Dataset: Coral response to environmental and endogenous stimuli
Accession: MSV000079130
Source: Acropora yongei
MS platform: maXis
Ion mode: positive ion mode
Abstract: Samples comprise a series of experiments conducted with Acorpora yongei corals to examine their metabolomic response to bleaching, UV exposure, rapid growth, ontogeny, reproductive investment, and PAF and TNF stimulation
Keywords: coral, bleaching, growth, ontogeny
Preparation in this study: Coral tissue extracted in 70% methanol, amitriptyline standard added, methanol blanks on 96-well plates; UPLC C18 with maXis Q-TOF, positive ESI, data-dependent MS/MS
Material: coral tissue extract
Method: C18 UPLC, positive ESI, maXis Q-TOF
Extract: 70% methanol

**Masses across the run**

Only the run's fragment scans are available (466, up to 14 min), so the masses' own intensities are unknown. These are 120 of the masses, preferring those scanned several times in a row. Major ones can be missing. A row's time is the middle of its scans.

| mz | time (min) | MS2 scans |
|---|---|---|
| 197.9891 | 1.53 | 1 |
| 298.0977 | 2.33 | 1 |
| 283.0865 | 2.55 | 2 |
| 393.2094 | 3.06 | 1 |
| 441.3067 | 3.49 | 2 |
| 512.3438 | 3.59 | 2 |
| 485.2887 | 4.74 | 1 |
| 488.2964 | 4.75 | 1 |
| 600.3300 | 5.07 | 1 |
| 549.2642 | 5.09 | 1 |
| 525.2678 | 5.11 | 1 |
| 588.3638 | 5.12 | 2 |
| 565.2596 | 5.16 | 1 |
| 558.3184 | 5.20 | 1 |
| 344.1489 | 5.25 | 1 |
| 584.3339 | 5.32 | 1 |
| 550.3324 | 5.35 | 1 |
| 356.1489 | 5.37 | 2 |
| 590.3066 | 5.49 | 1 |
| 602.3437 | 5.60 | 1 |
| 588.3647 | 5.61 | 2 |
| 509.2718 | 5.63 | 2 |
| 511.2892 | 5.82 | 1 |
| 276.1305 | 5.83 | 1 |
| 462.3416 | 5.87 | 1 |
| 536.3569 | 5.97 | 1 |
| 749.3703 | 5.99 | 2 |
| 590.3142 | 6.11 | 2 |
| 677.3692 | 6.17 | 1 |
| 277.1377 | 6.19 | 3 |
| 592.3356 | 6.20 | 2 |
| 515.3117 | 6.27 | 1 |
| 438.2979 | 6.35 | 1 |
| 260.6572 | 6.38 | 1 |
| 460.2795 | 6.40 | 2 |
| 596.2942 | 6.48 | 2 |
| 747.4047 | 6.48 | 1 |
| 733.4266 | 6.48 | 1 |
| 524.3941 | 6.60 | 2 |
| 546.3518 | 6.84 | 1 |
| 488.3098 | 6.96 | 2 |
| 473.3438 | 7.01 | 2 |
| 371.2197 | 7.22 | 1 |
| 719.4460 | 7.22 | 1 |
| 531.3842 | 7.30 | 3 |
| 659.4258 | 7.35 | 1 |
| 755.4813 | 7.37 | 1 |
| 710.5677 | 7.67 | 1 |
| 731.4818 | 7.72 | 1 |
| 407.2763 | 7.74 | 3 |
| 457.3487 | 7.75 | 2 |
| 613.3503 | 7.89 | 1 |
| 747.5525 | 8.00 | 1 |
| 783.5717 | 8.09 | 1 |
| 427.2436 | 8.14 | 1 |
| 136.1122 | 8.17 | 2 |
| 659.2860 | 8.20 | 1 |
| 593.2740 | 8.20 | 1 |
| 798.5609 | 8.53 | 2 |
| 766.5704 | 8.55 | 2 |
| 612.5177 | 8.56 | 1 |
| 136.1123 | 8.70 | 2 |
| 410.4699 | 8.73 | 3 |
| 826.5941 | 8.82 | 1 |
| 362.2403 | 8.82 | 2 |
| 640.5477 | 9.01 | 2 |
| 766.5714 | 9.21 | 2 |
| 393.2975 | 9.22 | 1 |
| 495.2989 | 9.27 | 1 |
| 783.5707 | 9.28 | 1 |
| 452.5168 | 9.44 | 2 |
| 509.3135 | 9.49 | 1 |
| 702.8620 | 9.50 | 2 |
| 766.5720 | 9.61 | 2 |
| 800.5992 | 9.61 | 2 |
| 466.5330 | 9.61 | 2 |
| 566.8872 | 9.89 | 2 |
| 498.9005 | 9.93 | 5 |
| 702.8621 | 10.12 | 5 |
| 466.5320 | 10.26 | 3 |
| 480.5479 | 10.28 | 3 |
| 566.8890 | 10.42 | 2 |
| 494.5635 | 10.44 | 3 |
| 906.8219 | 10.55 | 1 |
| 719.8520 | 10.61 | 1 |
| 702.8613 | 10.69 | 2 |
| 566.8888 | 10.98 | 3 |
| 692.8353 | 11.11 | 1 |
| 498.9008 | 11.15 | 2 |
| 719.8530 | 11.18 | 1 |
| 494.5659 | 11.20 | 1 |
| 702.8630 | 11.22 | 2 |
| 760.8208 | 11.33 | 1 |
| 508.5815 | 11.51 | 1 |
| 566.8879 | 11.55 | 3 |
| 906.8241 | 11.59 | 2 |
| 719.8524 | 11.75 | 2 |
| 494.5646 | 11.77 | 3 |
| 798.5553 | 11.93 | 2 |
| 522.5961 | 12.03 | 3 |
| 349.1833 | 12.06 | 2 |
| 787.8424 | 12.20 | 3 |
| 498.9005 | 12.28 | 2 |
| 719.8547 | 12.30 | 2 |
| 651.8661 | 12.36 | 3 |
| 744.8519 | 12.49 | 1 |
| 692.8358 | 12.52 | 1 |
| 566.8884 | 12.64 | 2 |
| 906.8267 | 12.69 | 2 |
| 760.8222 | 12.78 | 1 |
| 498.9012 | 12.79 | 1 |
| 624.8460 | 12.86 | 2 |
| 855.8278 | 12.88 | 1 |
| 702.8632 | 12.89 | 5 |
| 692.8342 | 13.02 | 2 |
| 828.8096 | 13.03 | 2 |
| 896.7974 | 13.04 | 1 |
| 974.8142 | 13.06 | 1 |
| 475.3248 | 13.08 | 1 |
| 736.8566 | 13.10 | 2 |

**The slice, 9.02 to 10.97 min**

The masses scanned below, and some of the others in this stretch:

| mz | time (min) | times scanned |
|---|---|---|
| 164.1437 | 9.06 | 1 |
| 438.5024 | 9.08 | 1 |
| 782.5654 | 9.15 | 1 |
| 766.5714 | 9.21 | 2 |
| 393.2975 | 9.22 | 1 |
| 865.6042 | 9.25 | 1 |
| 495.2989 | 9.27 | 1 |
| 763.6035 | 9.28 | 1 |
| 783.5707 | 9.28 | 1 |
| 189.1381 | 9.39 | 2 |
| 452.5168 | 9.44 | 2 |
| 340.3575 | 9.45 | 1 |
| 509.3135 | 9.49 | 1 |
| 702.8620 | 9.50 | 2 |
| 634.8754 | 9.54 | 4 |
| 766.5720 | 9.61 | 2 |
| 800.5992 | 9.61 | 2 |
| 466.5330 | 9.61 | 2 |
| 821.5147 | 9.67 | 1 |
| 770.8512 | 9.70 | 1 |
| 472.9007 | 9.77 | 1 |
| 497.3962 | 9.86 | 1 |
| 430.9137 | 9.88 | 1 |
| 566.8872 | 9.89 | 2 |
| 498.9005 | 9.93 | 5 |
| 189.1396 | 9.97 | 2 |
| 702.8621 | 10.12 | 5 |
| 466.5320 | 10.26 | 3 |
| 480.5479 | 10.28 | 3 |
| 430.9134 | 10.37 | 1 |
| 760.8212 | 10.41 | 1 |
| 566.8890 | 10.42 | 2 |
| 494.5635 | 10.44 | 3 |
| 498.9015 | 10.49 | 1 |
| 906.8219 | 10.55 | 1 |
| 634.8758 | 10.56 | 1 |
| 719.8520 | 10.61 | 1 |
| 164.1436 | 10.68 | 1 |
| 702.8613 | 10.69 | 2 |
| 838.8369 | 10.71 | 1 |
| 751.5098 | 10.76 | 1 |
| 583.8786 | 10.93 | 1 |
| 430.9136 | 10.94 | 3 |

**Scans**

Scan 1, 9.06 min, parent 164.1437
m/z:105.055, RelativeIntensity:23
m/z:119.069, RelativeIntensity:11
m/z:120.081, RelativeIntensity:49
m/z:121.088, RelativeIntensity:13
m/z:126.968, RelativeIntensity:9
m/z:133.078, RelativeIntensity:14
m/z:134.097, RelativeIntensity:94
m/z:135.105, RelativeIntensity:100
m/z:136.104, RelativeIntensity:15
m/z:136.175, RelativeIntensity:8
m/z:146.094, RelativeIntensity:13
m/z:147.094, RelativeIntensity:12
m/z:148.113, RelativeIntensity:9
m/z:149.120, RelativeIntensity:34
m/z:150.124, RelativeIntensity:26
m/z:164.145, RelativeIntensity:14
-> Ion C11H18N+, likely [M+H]+ of C11H17N; structure open.
Fragment ions:
- 148.113 = C10H14N+ (CH4 lost)
- 134.097 = C9H12N+ (C2H6 lost)
- 120.081 = C8H10N+ (C3H8 lost)

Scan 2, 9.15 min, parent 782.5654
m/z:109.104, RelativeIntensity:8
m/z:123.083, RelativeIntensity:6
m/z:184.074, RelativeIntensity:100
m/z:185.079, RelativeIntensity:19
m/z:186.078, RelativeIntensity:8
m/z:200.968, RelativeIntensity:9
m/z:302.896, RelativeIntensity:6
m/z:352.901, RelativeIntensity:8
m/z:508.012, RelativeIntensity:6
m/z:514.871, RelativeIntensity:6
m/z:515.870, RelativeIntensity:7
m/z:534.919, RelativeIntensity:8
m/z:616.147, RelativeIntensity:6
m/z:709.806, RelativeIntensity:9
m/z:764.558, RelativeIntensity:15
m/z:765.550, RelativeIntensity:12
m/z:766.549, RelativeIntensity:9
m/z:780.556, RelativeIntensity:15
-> Likely the lipid PC 36:4 (C44H80NO8P, [M+H]+).
Fragment ions:
- 765.550 = C44H78O8P+ (NH3 lost)
- 764.558 = C44H79NO7P+ (H2O lost)

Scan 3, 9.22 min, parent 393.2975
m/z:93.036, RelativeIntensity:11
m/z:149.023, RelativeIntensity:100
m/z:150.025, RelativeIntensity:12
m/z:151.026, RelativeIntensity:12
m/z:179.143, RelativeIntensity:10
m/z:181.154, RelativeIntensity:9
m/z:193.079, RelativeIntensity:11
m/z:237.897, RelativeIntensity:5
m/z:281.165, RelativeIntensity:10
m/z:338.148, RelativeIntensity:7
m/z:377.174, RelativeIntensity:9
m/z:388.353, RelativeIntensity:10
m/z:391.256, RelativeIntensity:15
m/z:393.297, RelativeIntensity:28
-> Composition C22H42NaO4+; not identified further. A better scan would help confirm this.

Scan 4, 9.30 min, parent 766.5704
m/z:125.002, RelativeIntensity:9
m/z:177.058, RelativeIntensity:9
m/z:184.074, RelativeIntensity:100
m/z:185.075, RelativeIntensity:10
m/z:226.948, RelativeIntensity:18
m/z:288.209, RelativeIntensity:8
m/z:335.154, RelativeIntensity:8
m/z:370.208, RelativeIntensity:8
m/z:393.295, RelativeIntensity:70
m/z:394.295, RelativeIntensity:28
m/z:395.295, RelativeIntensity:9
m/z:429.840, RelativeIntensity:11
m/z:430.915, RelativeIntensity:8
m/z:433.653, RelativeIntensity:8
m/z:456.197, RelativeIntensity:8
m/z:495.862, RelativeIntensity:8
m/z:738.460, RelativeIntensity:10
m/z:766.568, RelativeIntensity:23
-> Ion formula probably C44H81NO7P+.

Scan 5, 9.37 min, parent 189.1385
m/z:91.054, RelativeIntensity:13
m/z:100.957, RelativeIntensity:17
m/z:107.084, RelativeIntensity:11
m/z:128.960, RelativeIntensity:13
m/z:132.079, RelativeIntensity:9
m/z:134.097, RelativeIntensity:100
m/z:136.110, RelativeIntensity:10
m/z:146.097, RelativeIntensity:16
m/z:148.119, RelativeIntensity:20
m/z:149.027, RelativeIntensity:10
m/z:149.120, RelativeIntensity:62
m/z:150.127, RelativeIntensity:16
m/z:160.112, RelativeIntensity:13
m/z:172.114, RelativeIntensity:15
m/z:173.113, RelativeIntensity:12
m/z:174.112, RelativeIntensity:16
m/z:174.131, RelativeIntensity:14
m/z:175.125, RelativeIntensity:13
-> Ion C12H17N2+, likely [M+H]+ of C12H16N2; structure open.
Possible structures for C12H16N2 [M+H]+ (probability):
- 0.04 Cc1cccc(N2C=CNCC2)c1C (in silico)
- 0.04 Cc1ccc(N2C=CNCC2)c(C)c1 (in silico)
- 0.04 Cc1ccc(N2C=CNCC2)cc1C (in silico)
- 0.88 not listed
Fragment ions:
- 175.125 = C11H15N2+ (CH2 lost)
- 160.112 = C11H14N+ (CH3N lost)
- 150.127 = C10H16N+ (C2HN lost)
- 146.097 = C10H12N+ (C2H5N lost)
- 134.097 = C9H12N+ (C3H5N lost)
- 132.079 = C9H10N+ (C3H7N lost)
- 107.084 = C8H11+ (C4H6N2 lost)
- 91.054 = C7H7+ (C5H10N2 lost)

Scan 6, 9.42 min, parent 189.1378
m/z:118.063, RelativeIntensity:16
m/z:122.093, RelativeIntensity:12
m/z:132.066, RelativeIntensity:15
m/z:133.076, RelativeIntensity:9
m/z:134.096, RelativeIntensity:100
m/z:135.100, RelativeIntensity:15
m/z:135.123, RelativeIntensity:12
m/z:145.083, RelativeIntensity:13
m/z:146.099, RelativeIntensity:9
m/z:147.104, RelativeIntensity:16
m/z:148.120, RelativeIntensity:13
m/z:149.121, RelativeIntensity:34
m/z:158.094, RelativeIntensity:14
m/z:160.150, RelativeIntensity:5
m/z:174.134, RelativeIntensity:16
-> Composition C12H17N2+; not identified further. A better scan would help confirm this.
Fragment ions:
- 134.096 = C9H12N+ (C3H5N lost)
- 133.076 = C8H9N2+ (C4H8 lost)

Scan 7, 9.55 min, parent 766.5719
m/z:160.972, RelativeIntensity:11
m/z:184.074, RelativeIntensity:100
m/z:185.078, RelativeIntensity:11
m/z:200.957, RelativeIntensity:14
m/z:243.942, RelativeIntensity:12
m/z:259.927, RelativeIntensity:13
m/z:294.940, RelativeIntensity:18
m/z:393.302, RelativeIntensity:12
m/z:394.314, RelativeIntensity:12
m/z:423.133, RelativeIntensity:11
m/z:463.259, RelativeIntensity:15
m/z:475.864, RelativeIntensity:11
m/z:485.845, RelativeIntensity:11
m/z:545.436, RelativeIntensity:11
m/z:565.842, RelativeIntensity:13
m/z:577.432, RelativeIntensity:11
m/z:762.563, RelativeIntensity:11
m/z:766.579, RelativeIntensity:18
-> Ion formula probably C44H81NO7P+.

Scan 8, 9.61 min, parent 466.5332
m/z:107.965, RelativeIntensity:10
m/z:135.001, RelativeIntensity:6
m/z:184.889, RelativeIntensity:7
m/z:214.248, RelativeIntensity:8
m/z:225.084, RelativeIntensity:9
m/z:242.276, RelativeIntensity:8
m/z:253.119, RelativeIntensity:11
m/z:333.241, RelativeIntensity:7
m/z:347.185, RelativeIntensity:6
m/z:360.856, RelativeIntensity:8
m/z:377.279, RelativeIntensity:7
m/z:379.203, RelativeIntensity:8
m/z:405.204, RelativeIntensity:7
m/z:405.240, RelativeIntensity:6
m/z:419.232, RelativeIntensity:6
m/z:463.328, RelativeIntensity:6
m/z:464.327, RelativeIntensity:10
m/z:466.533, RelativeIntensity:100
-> Ion formula probably C32H68N+. A better scan would help confirm this.

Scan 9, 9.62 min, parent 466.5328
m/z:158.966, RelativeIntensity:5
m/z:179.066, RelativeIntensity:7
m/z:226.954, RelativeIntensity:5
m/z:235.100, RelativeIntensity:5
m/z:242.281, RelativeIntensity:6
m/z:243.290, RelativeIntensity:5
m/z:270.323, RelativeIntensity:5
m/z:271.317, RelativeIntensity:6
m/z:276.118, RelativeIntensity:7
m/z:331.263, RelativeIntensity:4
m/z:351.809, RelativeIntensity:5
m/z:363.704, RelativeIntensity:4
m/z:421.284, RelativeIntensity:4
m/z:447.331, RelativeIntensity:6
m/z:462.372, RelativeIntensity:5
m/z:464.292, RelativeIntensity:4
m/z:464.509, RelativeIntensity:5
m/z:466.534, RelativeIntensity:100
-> Ion formula probably C32H68N+. A better scan would help confirm this.

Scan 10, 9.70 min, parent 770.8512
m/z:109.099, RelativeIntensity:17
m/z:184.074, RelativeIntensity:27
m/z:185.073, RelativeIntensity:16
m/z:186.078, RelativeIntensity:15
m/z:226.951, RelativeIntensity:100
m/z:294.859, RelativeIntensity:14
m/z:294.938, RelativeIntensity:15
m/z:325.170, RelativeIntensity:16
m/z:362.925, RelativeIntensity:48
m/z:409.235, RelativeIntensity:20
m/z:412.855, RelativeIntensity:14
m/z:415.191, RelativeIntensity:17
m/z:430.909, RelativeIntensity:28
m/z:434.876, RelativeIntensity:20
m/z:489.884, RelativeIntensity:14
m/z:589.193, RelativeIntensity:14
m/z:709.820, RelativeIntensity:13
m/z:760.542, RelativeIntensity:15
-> Reads as salt cluster ion. A better scan would help confirm this.

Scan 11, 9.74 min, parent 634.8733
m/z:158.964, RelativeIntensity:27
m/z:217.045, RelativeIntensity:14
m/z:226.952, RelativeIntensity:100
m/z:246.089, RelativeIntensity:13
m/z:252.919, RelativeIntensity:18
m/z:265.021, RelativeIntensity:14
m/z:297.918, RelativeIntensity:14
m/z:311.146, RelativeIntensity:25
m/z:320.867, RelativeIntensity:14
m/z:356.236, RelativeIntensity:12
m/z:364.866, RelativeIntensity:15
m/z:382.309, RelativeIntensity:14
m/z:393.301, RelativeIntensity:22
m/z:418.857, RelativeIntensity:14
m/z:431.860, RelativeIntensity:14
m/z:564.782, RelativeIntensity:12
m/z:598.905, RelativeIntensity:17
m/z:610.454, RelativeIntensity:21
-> Reads as salt cluster ion. A better scan would help confirm this.

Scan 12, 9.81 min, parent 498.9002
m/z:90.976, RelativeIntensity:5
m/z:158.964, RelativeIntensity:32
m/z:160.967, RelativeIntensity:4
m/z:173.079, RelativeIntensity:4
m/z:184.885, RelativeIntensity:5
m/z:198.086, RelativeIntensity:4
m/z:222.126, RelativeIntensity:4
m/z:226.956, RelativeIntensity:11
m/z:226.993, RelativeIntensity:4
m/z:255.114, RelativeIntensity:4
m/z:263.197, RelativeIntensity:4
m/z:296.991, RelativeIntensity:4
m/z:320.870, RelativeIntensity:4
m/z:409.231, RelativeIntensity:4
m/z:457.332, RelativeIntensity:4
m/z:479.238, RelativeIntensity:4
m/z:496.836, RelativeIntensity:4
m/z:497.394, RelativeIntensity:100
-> Reads as salt cluster ion. A better scan would help confirm this.

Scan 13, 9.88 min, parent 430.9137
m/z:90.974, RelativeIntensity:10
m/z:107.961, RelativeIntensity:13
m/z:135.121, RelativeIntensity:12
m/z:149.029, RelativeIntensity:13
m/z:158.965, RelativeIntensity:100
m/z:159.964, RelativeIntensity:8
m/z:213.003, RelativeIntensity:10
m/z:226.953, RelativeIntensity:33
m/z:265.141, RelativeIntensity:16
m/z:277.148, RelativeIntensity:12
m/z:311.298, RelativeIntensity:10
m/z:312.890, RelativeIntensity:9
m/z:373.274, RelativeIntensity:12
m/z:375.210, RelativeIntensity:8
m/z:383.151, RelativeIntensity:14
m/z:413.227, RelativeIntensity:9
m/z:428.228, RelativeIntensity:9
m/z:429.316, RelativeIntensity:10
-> Reads as salt cluster ion. A better scan would help confirm this.

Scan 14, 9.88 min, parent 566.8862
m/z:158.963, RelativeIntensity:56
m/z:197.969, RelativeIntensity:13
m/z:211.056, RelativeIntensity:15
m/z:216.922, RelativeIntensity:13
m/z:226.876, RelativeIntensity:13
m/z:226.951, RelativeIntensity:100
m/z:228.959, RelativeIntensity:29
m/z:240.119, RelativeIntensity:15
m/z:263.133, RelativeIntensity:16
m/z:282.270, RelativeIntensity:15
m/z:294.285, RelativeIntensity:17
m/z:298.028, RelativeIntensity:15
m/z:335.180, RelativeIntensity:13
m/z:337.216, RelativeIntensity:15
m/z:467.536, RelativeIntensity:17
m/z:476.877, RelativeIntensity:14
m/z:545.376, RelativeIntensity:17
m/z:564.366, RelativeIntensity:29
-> Reads as salt cluster ion. A better scan would help confirm this.

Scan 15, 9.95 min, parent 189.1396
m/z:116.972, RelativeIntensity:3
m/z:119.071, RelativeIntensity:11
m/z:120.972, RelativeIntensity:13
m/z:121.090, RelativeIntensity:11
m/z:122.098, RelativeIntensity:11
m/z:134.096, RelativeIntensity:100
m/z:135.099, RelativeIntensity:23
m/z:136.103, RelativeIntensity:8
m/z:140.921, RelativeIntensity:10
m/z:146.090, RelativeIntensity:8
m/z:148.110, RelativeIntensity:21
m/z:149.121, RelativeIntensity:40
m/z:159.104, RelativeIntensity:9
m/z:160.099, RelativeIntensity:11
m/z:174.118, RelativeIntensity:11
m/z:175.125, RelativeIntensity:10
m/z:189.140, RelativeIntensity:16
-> Ion C12H17N2+, likely [M+H]+ of C12H16N2; structure open.
Fragment ions:
- 189.140 = C12H17N2+ (precursor)
- 134.096 = C9H12N+ (C3H5N lost)
- 122.098 = C8H12N+ (C4H5N lost)

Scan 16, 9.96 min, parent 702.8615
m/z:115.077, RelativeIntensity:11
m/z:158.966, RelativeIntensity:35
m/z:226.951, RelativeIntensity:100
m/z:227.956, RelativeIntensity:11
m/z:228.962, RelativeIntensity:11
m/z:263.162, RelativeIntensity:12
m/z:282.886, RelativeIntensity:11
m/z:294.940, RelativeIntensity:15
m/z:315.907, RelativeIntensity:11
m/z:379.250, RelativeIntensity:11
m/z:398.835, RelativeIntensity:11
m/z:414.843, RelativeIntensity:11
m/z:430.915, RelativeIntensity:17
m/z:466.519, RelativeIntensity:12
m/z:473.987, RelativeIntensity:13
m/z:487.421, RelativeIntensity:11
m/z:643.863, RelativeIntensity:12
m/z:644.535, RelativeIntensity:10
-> Reads as salt cluster ion. A better scan would help confirm this.

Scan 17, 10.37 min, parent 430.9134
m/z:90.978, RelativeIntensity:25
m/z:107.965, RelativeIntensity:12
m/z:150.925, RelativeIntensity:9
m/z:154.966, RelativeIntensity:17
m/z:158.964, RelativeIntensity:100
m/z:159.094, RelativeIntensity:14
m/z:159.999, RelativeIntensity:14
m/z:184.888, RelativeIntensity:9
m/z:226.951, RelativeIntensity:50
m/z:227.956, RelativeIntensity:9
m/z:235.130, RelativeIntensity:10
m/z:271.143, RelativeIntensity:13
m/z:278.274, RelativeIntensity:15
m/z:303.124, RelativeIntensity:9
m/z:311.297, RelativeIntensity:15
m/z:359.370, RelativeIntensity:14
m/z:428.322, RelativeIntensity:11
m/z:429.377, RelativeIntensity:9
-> Reads as salt cluster ion. A better scan would help confirm this.

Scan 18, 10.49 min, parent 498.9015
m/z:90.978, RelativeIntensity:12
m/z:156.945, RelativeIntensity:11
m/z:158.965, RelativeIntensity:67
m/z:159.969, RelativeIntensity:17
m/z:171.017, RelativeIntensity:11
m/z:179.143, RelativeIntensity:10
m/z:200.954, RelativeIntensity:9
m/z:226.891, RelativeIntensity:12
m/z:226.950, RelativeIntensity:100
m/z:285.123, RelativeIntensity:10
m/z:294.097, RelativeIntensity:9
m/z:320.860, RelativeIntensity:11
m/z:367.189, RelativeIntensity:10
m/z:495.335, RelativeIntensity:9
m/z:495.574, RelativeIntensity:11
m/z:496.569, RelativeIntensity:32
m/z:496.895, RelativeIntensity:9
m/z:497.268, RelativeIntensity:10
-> Reads as salt cluster ion. A better scan would help confirm this.

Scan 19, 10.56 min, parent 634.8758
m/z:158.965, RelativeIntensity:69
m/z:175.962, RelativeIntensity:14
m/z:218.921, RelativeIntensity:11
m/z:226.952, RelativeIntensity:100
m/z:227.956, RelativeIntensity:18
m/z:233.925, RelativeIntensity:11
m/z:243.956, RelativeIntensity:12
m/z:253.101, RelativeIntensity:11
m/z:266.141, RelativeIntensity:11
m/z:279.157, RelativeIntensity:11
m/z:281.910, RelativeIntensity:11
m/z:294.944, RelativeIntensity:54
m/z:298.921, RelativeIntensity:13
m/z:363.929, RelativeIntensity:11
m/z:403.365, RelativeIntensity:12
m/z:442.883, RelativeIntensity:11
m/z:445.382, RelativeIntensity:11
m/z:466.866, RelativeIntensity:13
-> Reads as salt cluster ion. A better scan would help confirm this.

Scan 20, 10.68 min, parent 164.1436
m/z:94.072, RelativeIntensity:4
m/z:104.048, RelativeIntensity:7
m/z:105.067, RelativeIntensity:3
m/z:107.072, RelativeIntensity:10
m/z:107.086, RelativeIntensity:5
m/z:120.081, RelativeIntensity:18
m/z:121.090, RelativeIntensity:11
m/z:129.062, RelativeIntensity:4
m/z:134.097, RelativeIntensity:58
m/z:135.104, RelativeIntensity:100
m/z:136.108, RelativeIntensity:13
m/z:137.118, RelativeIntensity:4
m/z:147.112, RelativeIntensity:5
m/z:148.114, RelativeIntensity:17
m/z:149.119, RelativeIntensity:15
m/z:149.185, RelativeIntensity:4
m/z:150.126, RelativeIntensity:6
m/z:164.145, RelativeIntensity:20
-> Ion C11H18N+, likely [M+H]+ of C11H17N; structure open.
Fragment ions:
- 150.126 = C10H16N+ (CH2 lost)
- 148.114 = C10H14N+ (CH4 lost)
- 134.097 = C9H12N+ (C2H6 lost)
- 120.081 = C8H10N+ (C3H8 lost)
- 107.086 = C8H11+ (C3H7N lost)

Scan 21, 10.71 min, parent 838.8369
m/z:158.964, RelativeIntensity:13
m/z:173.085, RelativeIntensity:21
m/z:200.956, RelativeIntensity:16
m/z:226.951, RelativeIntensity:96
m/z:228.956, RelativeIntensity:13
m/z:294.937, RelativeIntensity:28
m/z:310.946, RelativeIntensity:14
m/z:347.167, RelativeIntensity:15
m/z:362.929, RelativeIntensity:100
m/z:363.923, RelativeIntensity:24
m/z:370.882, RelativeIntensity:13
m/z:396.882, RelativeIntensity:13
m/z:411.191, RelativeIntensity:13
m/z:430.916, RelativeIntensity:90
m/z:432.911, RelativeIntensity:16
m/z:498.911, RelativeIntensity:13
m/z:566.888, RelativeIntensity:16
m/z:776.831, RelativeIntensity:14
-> Reads as salt cluster ion. A better scan would help confirm this.

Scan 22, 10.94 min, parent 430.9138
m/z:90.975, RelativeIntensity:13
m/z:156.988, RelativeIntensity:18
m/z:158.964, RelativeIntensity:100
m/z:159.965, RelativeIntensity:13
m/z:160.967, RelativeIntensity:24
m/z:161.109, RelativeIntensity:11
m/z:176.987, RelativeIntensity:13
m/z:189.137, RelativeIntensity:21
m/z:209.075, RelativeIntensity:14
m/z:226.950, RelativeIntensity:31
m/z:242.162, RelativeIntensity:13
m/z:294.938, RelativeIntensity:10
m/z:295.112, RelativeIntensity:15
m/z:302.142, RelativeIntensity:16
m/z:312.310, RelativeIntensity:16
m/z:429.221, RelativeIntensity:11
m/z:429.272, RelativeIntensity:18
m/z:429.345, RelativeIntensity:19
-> Reads as salt cluster ion. A better scan would help confirm this.

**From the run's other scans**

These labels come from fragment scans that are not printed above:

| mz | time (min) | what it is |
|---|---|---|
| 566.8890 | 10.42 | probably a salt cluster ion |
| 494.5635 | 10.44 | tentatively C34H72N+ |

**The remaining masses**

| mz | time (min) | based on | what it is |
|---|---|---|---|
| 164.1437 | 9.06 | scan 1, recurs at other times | probably C11H17N [M+H]+ (perhaps background, or a peak's tail) |
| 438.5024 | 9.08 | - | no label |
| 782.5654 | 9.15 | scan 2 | likely PC 36:4, C44H80NO8P [M+H]+ |
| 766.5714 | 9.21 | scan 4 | tentatively C44H81NO7P+ |
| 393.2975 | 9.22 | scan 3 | probably C22H42NaO4+ |
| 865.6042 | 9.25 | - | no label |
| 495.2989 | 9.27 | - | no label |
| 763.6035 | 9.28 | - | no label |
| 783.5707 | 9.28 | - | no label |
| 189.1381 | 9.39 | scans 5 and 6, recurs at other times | probably C12H16N2 [M+H]+ (perhaps background, or a peak's tail) |
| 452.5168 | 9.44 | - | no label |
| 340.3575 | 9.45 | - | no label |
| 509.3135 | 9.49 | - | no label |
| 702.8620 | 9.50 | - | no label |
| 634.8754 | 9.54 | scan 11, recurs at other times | probably a salt cluster ion (perhaps background, or a peak's tail) |
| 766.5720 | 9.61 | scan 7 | tentatively C44H81NO7P+ |
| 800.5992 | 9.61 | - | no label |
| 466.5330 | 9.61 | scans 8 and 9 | tentatively C32H68N+ |
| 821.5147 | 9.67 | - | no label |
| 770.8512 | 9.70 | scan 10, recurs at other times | probably a salt cluster ion (perhaps background, or a peak's tail) |
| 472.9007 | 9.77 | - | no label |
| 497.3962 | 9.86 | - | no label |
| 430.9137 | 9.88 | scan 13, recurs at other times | probably a salt cluster ion (perhaps background, or a peak's tail) |
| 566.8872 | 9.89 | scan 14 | probably a salt cluster ion |
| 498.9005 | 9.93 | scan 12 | probably a salt cluster ion |
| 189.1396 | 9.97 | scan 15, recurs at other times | probably C12H16N2 [M+H]+ (perhaps background, or a peak's tail) |
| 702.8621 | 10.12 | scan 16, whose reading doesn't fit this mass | no label |
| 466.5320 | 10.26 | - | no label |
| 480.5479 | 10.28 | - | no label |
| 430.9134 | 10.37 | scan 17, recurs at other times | probably a salt cluster ion (perhaps background, or a peak's tail) |
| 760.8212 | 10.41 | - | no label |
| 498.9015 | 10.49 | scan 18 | probably a salt cluster ion |
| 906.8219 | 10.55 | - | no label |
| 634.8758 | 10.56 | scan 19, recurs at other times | probably a salt cluster ion (perhaps background, or a peak's tail) |
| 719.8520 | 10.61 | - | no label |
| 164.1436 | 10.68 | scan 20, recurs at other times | probably C11H17N [M+H]+ (perhaps background, or a peak's tail) |
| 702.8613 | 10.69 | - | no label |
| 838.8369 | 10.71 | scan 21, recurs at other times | probably a salt cluster ion (perhaps background, or a peak's tail) |
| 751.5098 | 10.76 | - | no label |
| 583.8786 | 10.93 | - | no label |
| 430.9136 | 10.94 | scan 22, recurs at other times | probably a salt cluster ion (perhaps background, or a peak's tail) |